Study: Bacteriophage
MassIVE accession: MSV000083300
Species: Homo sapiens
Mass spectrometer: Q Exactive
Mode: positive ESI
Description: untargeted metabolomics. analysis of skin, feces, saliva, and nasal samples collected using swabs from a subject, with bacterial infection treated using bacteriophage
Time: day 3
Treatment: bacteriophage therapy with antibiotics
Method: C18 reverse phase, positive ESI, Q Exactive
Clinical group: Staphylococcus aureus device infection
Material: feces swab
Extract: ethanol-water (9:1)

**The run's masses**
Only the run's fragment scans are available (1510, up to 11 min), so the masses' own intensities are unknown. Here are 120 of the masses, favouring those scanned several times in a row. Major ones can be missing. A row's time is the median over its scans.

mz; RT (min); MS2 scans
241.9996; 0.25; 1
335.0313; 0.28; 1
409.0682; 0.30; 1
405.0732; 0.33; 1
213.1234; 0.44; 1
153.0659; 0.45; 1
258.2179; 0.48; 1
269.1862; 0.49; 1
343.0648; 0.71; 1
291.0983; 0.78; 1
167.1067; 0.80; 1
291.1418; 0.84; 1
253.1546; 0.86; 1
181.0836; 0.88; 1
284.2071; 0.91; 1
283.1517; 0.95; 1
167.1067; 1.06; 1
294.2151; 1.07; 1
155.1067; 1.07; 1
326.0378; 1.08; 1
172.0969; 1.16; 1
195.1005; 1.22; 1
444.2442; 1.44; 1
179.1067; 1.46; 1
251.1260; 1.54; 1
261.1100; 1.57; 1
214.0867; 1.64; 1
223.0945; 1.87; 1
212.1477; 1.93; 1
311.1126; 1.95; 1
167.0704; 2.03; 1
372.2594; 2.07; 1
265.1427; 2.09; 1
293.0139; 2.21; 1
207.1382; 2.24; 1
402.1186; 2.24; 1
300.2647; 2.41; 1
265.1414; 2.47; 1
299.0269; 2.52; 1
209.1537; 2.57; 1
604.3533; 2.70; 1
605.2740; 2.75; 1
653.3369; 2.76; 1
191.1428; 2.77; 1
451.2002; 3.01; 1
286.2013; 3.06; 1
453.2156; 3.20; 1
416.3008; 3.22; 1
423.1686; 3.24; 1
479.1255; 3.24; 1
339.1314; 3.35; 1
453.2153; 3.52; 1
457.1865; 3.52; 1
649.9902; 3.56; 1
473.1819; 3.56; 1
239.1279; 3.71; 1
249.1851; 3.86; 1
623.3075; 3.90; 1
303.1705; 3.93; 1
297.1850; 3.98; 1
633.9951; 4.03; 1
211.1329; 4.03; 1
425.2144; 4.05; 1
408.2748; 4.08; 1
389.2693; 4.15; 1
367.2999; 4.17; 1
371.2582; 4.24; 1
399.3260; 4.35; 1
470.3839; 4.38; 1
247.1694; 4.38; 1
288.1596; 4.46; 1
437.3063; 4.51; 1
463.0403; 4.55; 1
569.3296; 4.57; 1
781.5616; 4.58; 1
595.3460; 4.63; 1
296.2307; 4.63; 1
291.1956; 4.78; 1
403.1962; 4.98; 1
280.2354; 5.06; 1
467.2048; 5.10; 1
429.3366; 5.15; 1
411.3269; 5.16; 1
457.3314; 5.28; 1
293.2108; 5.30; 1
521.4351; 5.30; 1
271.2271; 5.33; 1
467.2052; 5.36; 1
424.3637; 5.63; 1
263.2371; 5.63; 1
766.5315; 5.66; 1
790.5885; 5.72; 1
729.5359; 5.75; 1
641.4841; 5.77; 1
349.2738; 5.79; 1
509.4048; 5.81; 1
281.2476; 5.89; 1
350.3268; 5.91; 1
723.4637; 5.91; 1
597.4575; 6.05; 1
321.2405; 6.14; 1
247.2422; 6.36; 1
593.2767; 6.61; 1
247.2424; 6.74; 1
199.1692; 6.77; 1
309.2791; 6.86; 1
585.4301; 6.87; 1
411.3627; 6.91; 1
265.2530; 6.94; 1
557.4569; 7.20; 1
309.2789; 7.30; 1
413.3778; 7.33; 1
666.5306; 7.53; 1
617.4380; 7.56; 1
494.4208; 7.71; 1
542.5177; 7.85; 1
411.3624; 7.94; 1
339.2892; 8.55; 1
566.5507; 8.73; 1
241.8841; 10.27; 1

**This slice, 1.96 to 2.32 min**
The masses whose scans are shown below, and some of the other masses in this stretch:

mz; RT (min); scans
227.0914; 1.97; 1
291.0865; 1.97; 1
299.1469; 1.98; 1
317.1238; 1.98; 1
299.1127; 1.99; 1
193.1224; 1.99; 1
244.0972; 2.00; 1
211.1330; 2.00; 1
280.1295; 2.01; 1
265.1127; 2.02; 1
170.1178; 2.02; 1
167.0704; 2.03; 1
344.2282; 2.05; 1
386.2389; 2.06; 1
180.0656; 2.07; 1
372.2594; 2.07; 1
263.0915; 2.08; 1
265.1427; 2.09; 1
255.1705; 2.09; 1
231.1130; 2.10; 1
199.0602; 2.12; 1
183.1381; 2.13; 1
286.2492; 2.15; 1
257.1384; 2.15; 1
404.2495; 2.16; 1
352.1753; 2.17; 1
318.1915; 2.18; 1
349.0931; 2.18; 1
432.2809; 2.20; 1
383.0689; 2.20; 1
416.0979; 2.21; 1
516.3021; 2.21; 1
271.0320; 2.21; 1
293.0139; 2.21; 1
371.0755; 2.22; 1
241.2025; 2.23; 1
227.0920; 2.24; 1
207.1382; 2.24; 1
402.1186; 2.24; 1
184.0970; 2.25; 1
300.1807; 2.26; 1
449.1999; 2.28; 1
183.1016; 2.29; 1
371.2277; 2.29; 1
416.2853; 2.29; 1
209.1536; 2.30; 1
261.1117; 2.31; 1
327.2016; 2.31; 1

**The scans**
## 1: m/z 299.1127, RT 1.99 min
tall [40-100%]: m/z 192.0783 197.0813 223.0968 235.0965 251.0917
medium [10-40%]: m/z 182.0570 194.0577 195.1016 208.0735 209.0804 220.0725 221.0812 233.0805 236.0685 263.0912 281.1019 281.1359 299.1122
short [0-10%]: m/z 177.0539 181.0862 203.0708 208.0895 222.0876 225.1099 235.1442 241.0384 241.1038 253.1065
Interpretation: The ion is C14H19O7+. (p = 0.99).
Peaks:
- 177.0539 C10H9O3+ (C4H10O4 lost)
- 181.0862 C10H13O3+ (C4H6O4 lost)
- 182.0570 C9H10O4+•
- 192.0783 C11H12O3+•
- 194.0577 C10H10O4+•
- 195.1016 C11H15O3+ (C3H4O4 lost)
- 197.0813 C10H13O4+ (C4H6O3 lost)
- 203.0708 C12H11O3+
- 208.0735 C11H12O4+•
- 209.0804 C11H13O4+ (C3H6O3 lost)
- 220.0725 C12H12O4+•
- 221.0812 C12H13O4+ (C2H6O3 lost)
- 223.0968 C12H15O4+ (C2H4O3 lost)
- 233.0805 C13H13O4+
- 235.0965 C13H15O4+ (CH2O2 + H2O lost)
- 236.0685 C12H12O5+•
- 251.0917 C13H15O5+ (CH4O2 lost)
- 253.1065 C13H17O5+ (CH2O2 lost)
- 263.0912 C14H15O5+ (2 H2O lost)
- 281.1019 C14H17O6+ (H2O lost)
- 299.1122 precursor

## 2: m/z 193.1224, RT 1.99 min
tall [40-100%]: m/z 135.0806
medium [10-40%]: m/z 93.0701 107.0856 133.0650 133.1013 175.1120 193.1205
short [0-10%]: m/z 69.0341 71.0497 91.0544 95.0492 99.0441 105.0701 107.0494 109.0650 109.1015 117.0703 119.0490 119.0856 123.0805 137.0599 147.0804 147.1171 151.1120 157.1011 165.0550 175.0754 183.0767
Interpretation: The ion is C12H17O2+. (p = 1.00).
Peaks:
- 91.0544 C7H7+ (C5H10O2 lost)
- 93.0701 C7H9+ (C5H8O2 lost)
- 95.0492 C6H7O+ (C6H10O lost)
- 99.0441 C5H7O2+ (C7H10 lost)
- 105.0701 C8H9+ (C4H8O2 lost)
- 107.0494 C7H7O+ (C5H10O lost)
- 107.0856 C8H11+ (C4H6O2 lost)
- 119.0856 C9H11+ (C3H6O2 lost)
- 123.0805 C8H11O+ (C4H6O lost)
- 133.0650 C9H9O+ (C3H8O lost)
- 133.1013 C10H13+ (C2H4O2 lost)
- 135.0806 C9H11O+ (C3H6O lost)
- 147.0804 C10H11O+ (C2H6O lost)
- 151.1120 C10H15O+ (C2H2O lost)
- 175.1120 C12H15O+ (H2O lost)
- 193.1205 precursor

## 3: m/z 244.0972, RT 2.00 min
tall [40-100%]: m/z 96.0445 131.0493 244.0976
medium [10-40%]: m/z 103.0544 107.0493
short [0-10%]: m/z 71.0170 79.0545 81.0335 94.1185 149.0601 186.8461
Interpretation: The ion is C14H14NO3+. (p = 0.94). Class: Phenylpropanoic acids.
Peaks:
- 79.0545 C6H7+ (C8H7NO3 lost)
- 81.0335 C5H5O+ (C9H9NO2 lost)
- 96.0445 C5H6NO+ (C9H8O2 lost)
- 103.0544 C8H7+ (C6H7NO3 lost)
- 107.0493 C7H7O+ (C7H7NO2 lost)
- 131.0493 C9H7O+ (C5H7NO2 lost)
- 149.0601 C9H9O2+ (C5H5NO lost)
- 244.0976 precursor

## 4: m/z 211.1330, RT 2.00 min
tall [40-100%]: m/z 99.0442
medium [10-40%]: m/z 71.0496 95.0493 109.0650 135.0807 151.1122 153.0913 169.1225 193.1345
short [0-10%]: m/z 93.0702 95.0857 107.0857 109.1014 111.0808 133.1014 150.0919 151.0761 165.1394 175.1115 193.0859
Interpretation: The ion is C12H19O3+. (p = 1.00).
Peaks:
- 71.0496 C4H7O+ (C8H12O2 lost)
- 93.0702 C7H9+ (C5H10O3 lost)
- 95.0493 C6H7O+ (C6H12O2 lost)
- 99.0442 C5H7O2+ (C7H12O lost)
- 109.0650 C7H9O+ (C5H10O2 lost)
- 133.1014 C10H13+ (C2H6O3 lost)
- 135.0807 C9H11O+ (C3H8O2 lost)
- 151.1122 C10H15O+ (C2H4O2 lost)
- 153.0913 C9H13O2+ (C3H6O lost)
- 169.1225 C10H17O2+ (C2H2O lost)

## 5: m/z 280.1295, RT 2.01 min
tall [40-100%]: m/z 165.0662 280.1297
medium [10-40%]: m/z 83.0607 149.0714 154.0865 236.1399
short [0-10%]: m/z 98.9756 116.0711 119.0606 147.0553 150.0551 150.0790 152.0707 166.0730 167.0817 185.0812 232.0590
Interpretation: Ranked ion formulas (unconfirmed): C13H18N3O4+ 0.79. The first would be C13H17N3O4 as [M+H]+. Under C13H18N3O4+: assigned product ions: 236.1399 C12H18N3O2+, 185.0812 C9H13O4+, 167.0817 C8H11N2O2+, 165.0662 C8H9N2O2+, 154.0865 C8H12NO2+, 152.0707 C8H10NO2+, 150.0551 C8H8NO2+, 149.0714 C8H9N2O+, 119.0606 C7H7N2+, 83.0607 C4H7N2+. Neutral losses: CO2 to 236.1399.

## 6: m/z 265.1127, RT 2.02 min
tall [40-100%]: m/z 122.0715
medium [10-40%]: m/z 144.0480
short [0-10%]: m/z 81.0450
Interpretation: The ion is C12H17N4OS+. (p = 1.00). Class: Diazines.
Peaks:
- 122.0715 C6H8N3+ (C6H9NOS lost)
- 144.0480 C6H10NOS+ (C6H7N3 lost)

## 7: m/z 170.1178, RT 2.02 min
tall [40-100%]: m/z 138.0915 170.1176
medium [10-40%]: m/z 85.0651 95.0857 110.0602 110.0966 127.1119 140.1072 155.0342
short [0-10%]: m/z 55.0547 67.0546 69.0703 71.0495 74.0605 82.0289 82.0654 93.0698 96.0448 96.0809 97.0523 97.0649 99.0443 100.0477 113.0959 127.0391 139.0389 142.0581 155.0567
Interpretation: The ion is C9H16NO2+. (p = 1.00).
Peaks:
- 67.0546 C5H7+ (C4H9NO2 lost)
- 69.0703 C5H9+ (C4H7NO2 lost)
- 82.0654 C5H8N+ (C4H8O2 lost)
- 85.0651 C5H9O+ (C4H7NO lost)
- 93.0698 C7H9+ (C2H7NO2 lost)
- 95.0857 C7H11+ (C2H5NO2 lost)
- 96.0448 C5H6NO+ (C4H10O lost)
- 96.0809 C6H10N+ (C3H6O2 lost)
- 97.0649 C6H9O+ (C3H7NO lost)
- 99.0443 C5H7O2+ (C4H9N lost)
- 110.0602 C6H8NO+ (C3H8O lost)
- 110.0966 C7H12N+ (C2H4O2 lost)
- 113.0959 C7H13O+ (C2H3NO lost)
- 127.1119 C8H15O+ (HNCO lost)
- 138.0915 C8H12NO+ (CH4O lost)
- 140.1072 C8H14NO+ (CH2O lost)
- 170.1176 precursor

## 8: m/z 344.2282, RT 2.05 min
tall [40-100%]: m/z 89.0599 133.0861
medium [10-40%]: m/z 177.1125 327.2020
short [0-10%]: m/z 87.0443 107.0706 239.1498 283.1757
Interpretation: C14H30O8, seen as [M+NH4]+; assigned to heptaethylene glycol, OCCOCCOCCOCCOCCOCCOCCO. (p = 0.96). Class: Organooxygen compounds.
Peaks:
- 89.0599 C4H9O2+ from *CCOCCO
- 133.0861 C6H13O3+ from *CCOCCOCCO
- 177.1125 C8H17O4+ from *CCOCCOCCOCCO
- 327.2020 C14H31O8+ (NH3 lost)
Ranked candidates for C14H30O8 [M+NH4]+:
- 0.96 heptaethylene glycol, OCCOCCOCCOCCOCCOCCOCCO
- 0.04 not listed

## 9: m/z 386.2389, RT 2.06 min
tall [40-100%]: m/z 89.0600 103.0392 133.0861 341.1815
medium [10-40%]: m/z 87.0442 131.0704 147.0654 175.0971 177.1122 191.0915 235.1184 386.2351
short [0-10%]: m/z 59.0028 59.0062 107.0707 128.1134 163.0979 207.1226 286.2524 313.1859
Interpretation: Ion C16H36NO9+, likely [M+NH4]+ of C16H32O9; structure open. (p = 0.96).
Peaks:
- 87.0442 C4H7O2+
- 89.0600 C4H9O2+
- 103.0392 C4H7O3+
- 107.0707 C4H11O3+
- 131.0704 C6H11O3+
- 133.0861 C6H13O3+
- 147.0654 C6H11O4+
- 175.0971 C8H15O4+
- 177.1122 C8H17O4+
- 191.0915 C8H15O5+
- 207.1226 C9H19O5+ (C7H17NO4 lost)
- 313.1859 C13H29O8+ (C3H7NO lost)
- 341.1815 C14H29O9+ (C2H7N lost)
- 386.2351 precursor
Ranked candidates for C16H32O9 [M+NH4]+:
- 0.14 CCOC(=O)COCCOCCOCCOCCOCCOCCO
- 0.86 not listed

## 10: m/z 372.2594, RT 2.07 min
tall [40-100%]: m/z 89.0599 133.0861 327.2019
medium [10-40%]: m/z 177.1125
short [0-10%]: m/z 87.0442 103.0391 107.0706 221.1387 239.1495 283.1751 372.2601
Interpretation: Ion C16H38NO8+, likely [M+NH4]+ of C16H34O8; structure open. (p = 0.95). Class: Organooxygen compounds.
Peaks:
- 89.0599 C4H9O2+
- 103.0391 C4H7O3+
- 133.0861 C6H13O3+
- 177.1125 C8H17O4+
- 239.1495 C10H23O6+ (C6H15NO2 lost)
- 283.1751 C12H27O7+ (C4H11NO lost)
- 327.2019 C14H31O8+ (C2H7N lost)
- 372.2601 precursor
Ranked candidates for C16H34O8 [M+NH4]+:
- 0.20 CCOCCOCCOCCOCCOCCOCCOCCO
- 0.80 not listed

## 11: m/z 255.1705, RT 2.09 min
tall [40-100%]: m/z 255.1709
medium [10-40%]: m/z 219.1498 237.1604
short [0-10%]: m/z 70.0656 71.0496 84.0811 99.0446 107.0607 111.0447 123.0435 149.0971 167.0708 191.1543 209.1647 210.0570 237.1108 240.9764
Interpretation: The ion is C13H23N2O3+. (p = 0.98).
Peaks:
- 70.0656 C4H8N+ (C9H15NO3 lost)
- 71.0496 C4H7O+ (C9H16N2O2 lost)
- 84.0811 C5H10N+ (C8H13NO3 lost)
- 99.0446 C5H7O2+ (C8H16N2O lost)
- 107.0607 C6H7N2+ (C7H16O3 lost)
- 123.0435 C7H7O2+ (C6H16N2O lost)
- 167.0708 C9H11O3+ (C4H12N2 lost)
- 191.1543 C12H19N2+ (CH2O2 + H2O lost)
- 209.1647 C12H21N2O+ (CH2O2 lost)
- 219.1498 C13H19N2O+ (2 H2O lost)
- 237.1604 C13H21N2O2+ (H2O lost)
- 255.1709 precursor
Ranked candidates for C13H22N2O3 [M+H]+:
- 0.11 O=C(O)CCCCCCCCC(O)c1cnc[nH]1 (in silico)
- 0.89 not listed

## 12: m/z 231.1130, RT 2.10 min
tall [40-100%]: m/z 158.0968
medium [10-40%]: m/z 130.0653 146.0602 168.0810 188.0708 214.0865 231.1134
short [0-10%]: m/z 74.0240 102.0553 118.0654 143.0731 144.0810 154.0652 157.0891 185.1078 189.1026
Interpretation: C13H14N2O2, seen as [M+H]+. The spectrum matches Tetrahydroharman-3-carboxylic acid, CC1NC(C(=O)O)Cc2c1[nH]c1ccccc21 (MSI level 2).
Peaks:
- 74.0240 C2H4NO2+ (C11H11N lost)
- 102.0553 C4H8NO2+ (C9H7N lost)
- 118.0654 C8H8N+ (C5H7NO2 lost)
- 130.0653 C9H8N+ indolylmethyl (quinolinium)
- 144.0810 C10H10N+ (C3H5NO2 lost)
- 146.0602 C9H8NO+ (C4H7NO lost)
- 154.0652 C11H8N+ (C2H7NO2 lost)
- 158.0968 C11H12N+ (C2H3NO2 lost)
- 168.0810 C12H10N+ (CH5NO2 lost)
- 185.1078 C12H13N2+ (CH2O2 lost)
- 188.0708 C11H10NO2+ (C2H5N lost)
- 214.0865 C13H12NO2+ (NH3 lost)
- 231.1134 precursor

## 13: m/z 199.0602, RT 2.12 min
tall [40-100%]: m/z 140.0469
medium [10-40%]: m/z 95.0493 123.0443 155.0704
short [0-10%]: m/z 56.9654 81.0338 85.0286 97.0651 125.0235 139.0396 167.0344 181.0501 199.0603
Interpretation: Putatively Syringic acid (C9H10O5, [M+H]+): COc1cc(C(=O)O)cc(OC)c1O. Class: Benzenoids / Benzene and substituted derivatives.
Peaks:
- 95.0493 C6H7O+ (C3H4O4 lost)
- 123.0443 C7H7O2+ (C2H4O3 lost)
- 125.0235 C6H5O3+ (C3H6O2 lost)
- 140.0469 C7H8O3+•
- 155.0704 C8H11O3+ (CO2 lost)
- 167.0344 C8H7O4+ (CH4O lost)
- 181.0501 C9H9O4+ (H2O lost)
- 199.0603 precursor

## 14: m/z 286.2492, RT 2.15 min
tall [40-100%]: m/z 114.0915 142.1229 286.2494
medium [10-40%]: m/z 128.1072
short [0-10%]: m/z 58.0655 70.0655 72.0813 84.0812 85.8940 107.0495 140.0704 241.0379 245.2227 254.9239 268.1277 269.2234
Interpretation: The ion is C15H32N3O2+. (p = 0.96).
Peaks:
- 70.0655 C4H8N+
- 72.0813 C4H10N+
- 84.0812 C5H10N+
- 107.0495 C7H7O+
- 114.0915 C6H12NO+ (C9H20N2O lost)
- 128.1072 C7H14NO+ (C8H18N2O lost)
- 140.0704 C7H10NO2+
- 142.1229 C8H16NO+ (C7H16N2O lost)
- 245.2227 C13H29N2O2+ (C2H3N lost)
- 269.2234 C15H29N2O2+ (NH3 lost)
- 286.2494 precursor

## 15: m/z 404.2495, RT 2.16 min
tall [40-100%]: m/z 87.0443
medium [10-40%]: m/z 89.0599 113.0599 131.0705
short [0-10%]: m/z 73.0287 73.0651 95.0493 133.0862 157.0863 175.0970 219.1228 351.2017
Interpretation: The ion is C16H38NO10+. Another ion of the same compound would help confirm this. (p = 0.91).
Peaks:
- 87.0443 C4H7O2+
- 89.0599 C4H9O2+
- 113.0599 C6H9O2+
- 131.0705 C6H11O3+
- 133.0862 C6H13O3+
- 175.0970 C8H15O4+
- 351.2017 C16H31O8+ (2 H2O + NH3 lost)

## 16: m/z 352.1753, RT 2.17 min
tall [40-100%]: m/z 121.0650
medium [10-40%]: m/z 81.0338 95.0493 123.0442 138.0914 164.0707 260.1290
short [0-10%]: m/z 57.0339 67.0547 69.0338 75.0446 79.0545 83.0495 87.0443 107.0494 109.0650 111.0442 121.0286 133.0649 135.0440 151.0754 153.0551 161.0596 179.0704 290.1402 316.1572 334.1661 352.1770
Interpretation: Ion C18H26NO6+, likely [M+H]+ of C18H25NO6; structure open. (p = 0.92).
Peaks:
- 79.0545 C6H7+
- 81.0338 C5H5O+
- 83.0495 C5H7O+
- 87.0443 C4H7O2+
- 95.0493 C6H7O+
- 107.0494 C7H7O+
- 109.0650 C7H9O+
- 121.0286 C7H5O2+
- 121.0650 C8H9O+
- 123.0442 C7H7O2+
- 135.0440 C8H7O2+
- 138.0914 C8H12NO+
- 153.0551 C8H9O3+ (C10H17NO3 lost)
- 164.0707 C9H10NO2+ (C9H16O4 lost)
- 260.1290 C15H18NO3+ (C3H8O3 lost)
- 334.1661 C18H24NO5+ (H2O lost)
- 352.1770 precursor
Ranked candidates for C18H25NO6 [M+H]+:
- 0.21 CC(O)C(O)C(O)C(O)C=CC=CC(=O)NCCc1ccc(O)cc1 (in silico)
- 0.79 not listed

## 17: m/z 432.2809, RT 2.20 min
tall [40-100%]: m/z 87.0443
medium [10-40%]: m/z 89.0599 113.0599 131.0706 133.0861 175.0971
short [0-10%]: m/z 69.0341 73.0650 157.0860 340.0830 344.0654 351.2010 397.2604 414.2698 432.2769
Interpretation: Likely Nonaethylene glycol, OCCOCCOCCOCCOCCOCCOCCOCCOCCO (C18H38O10, [M+NH4]+). (p = 0.78). Class: Organooxygen compounds.
Peaks:
- 87.0443 C4H7O2+
- 89.0599 C4H9O2+ from *CCOCCO
- 113.0599 C6H9O2+
- 131.0706 C6H11O3+
- 133.0861 C6H13O3+ from *CCOCCOCCO
- 175.0971 C8H15O4+
- 351.2010 C16H31O8+
- 414.2698 C18H40NO9+ (H2O lost)
- 432.2769 precursor
Ranked candidates for C18H38O10 [M+NH4]+:
- 0.78 Nonaethylene glycol, OCCOCCOCCOCCOCCOCCOCCOCCOCCO
- 0.22 not listed

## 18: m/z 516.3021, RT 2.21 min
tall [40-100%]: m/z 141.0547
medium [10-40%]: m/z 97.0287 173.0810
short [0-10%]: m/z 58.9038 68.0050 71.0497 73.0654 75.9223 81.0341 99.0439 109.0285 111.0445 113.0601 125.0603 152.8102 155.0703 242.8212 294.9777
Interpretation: By mass alone: 173.0810 C8H13O4+, 155.0703 C8H11O3+, 141.0547 C7H9O3+, 113.0601 C6H9O2+, 109.0285 C6H5O2+, 97.0287 C5H5O2+.

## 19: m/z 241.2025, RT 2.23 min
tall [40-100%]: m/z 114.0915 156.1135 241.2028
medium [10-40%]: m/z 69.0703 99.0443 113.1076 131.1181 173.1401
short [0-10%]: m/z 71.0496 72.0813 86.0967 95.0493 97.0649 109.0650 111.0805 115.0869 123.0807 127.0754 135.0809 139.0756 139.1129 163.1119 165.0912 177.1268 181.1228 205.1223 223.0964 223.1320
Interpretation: Ion C12H25N4O+, likely [M+H]+ of C12H24N4O; structure open. (p = 0.98). Class: Carboxylic acids and derivatives.
Peaks:
- 69.0703 C5H9+ (C7H16N4O lost)
- 71.0496 C4H7O+ (C8H18N4 lost)
- 72.0813 C4H10N+ (C8H15N3O lost)
- 86.0967 C5H12N+ (C7H13N3O lost)
- 95.0493 C6H7O+ (C6H18N4 lost)
- 97.0649 C6H9O+ (C6H16N4 lost)
- 109.0650 C7H9O+ (C5H16N4 lost)
- 111.0805 C7H11O+ (C5H14N4 lost)
- 113.1076 C6H13N2+ (C6H12N2O lost)
- 114.0915 C6H12NO+ (C6H13N3 lost)
- 115.0869 C5H11N2O+ (C7H14N2 lost)
- 123.0807 C8H11O+ (C4H14N4 lost)
- 131.1181 C6H15N2O+ (C6H10N2 lost)
- 156.1135 C7H14N3O+ (C5H11N lost)
- 173.1401 C7H17N4O+ (C5H8 lost)
- 241.2028 precursor
Ranked candidates for C12H24N4O [M+H]+:
- 0.44 CC(=O)NCCCCNC(N)=NCC=C(C)C
- 0.15 CC(=O)NCCCCN(CC=C(C)C)C(=N)N
- 0.41 not listed

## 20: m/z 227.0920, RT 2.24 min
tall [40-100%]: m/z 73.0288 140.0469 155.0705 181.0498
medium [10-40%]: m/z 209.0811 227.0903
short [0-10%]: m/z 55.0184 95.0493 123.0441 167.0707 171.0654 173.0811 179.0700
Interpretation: Likely COc1cc(C(=O)CCO)cc(OC)c1O (C11H14O5, [M+H]+). (p = 0.73).
Peaks:
- 73.0288 C3H5O2+ (C8H10O3 lost)
- 123.0441 C7H7O2+ (C4H8O3 lost)
- 140.0469 C7H8O3+•
- 155.0705 C8H11O3+ from *c1cc(OC)c(O)c(OC)c1
- 181.0498 C9H9O4+ (C2H6O lost)
- 209.0811 C11H13O4+ (H2O lost)
- 227.0903 precursor
Ranked candidates for C11H14O5 [M+H]+:
- 0.73 COc1cc(C(=O)CCO)cc(OC)c1O
- 0.27 not listed

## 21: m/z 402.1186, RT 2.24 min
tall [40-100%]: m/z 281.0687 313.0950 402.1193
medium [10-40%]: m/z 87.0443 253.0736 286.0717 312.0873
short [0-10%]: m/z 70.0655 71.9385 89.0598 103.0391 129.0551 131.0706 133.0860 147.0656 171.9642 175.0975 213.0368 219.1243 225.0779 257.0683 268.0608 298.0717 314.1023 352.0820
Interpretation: Tentative composition C20H20NO8+. (p = 0.84).
Peaks:
- 87.0443 C4H7O2+
- 89.0598 C4H9O2+
- 103.0391 C4H7O3+
- 131.0706 C6H11O3+
- 253.0736 C15H11NO3+•
- 268.0608 C15H10NO4+ (C5H10O4 lost)
- 281.0687 C16H11NO4+•
- 286.0717 C15H12NO5+ (C5H8O3 lost)
- 298.0717 C16H12NO5+ (C4H8O3 lost)
- 312.0873 C17H14NO5+ (C3H6O3 lost)
- 313.0950 C17H15NO5+•
- 314.1023 C17H16NO5+ (C3H4O3 lost)
- 352.0820 C19H14NO6+
- 402.1193 precursor

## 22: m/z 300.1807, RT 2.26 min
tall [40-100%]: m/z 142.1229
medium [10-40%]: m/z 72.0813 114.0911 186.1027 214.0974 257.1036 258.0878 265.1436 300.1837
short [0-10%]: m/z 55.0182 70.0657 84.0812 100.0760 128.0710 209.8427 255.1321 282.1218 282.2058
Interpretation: Tentative composition C15H26NO5+. (p = 0.80).
Peaks:
- 55.0182 C3H3O+
- 70.0657 C4H8N+
- 72.0813 C4H10N+
- 84.0812 C5H10N+
- 100.0760 C5H10NO+
- 114.0911 C6H12NO+ (C9H14O4 lost)
- 128.0710 C6H10NO2+ (C9H16O3 lost)
- 142.1229 C8H16NO+ (C7H10O4 lost)
- 265.1436 C15H21O4+ (H2O + NH3 lost)
- 300.1837 precursor

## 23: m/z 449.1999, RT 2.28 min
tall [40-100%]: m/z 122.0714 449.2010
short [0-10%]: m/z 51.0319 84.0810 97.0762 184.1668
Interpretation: Tentative composition C18H34NaO11+. Another ion of the same compound would help confirm this.

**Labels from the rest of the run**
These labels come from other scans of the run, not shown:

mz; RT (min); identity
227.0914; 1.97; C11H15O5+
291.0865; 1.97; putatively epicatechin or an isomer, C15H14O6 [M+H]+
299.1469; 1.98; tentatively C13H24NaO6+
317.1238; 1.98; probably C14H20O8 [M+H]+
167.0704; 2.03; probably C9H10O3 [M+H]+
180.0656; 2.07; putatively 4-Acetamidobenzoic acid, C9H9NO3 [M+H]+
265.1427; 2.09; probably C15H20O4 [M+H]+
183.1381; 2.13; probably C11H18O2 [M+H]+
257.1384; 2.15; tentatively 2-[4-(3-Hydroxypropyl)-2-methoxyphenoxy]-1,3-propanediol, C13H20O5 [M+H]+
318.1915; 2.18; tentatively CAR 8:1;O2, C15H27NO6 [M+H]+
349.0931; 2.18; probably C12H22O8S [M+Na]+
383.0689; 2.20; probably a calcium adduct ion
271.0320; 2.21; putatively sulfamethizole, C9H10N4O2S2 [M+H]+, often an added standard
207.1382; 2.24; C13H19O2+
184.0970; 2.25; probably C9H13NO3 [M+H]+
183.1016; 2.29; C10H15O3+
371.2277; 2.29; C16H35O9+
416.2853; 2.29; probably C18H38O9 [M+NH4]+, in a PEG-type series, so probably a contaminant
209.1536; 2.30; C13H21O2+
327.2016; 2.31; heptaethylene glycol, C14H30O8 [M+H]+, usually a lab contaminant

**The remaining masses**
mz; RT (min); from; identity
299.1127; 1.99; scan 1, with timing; probably [M+H-H2O]+ of the molecule that gives 317.1238 (C14H20O8)
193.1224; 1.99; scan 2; C12H17O2+
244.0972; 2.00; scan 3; C14H14NO3+
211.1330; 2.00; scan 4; C12H19O3+
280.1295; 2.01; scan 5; unlabelled
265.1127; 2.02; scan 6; C12H17N4OS+
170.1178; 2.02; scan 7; C9H16NO2+
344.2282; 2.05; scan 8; heptaethylene glycol, C14H30O8 [M+NH4]+, usually a lab contaminant
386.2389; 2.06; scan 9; probably C16H32O9 [M+NH4]+
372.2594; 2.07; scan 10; probably C16H34O8 [M+NH4]+, in a PEG-type series, so probably a contaminant
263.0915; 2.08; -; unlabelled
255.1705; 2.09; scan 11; C13H23N2O3+
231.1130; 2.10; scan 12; putatively Tetrahydroharman-3-carboxylic acid, C13H14N2O2 [M+H]+
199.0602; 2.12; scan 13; putatively Syringic acid, C9H10O5 [M+H]+
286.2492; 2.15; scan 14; C15H32N3O2+
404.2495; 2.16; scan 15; probably C16H38NO10+
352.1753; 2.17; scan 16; probably C18H25NO6 [M+H]+
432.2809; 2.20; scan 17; likely Nonaethylene glycol, C18H38O10 [M+NH4]+, usually a lab contaminant
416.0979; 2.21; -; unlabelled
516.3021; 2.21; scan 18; unlabelled
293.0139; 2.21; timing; probably [M+Na]+ of the molecule that gives 271.0320 (putatively sulfamethizole), often an added standard
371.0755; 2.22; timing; probably [M+2Na-H]+ of the molecule that gives 349.0931 (C12H22O8S)
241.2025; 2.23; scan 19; probably C12H24N4O [M+H]+
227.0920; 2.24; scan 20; likely COc1cc(C(=O)CCO)cc(OC)c1O, C11H14O5 [M+H]+
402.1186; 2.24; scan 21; tentatively C20H20NO8+
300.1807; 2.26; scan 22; tentatively C15H26NO5+
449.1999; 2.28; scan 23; tentatively C18H34NaO11+
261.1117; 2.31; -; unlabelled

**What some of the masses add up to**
- At 1.98 min, 2 masses probably come from one molecule, C14H20O8: 317.1238 [M+H]+ and 299.1127 [M+H-H2O]+.
- At 2.18 min, 2 masses probably come from one molecule, C12H22O8S: 349.0931 [M+Na]+ and 371.0755 [M+2Na-H]+.
- At 2.21 min, 2 masses probably come from one molecule, putatively sulfamethizole (C9H10N4O2S2), often an added standard: 271.0320 [M+H]+ and 293.0139 [M+Na]+.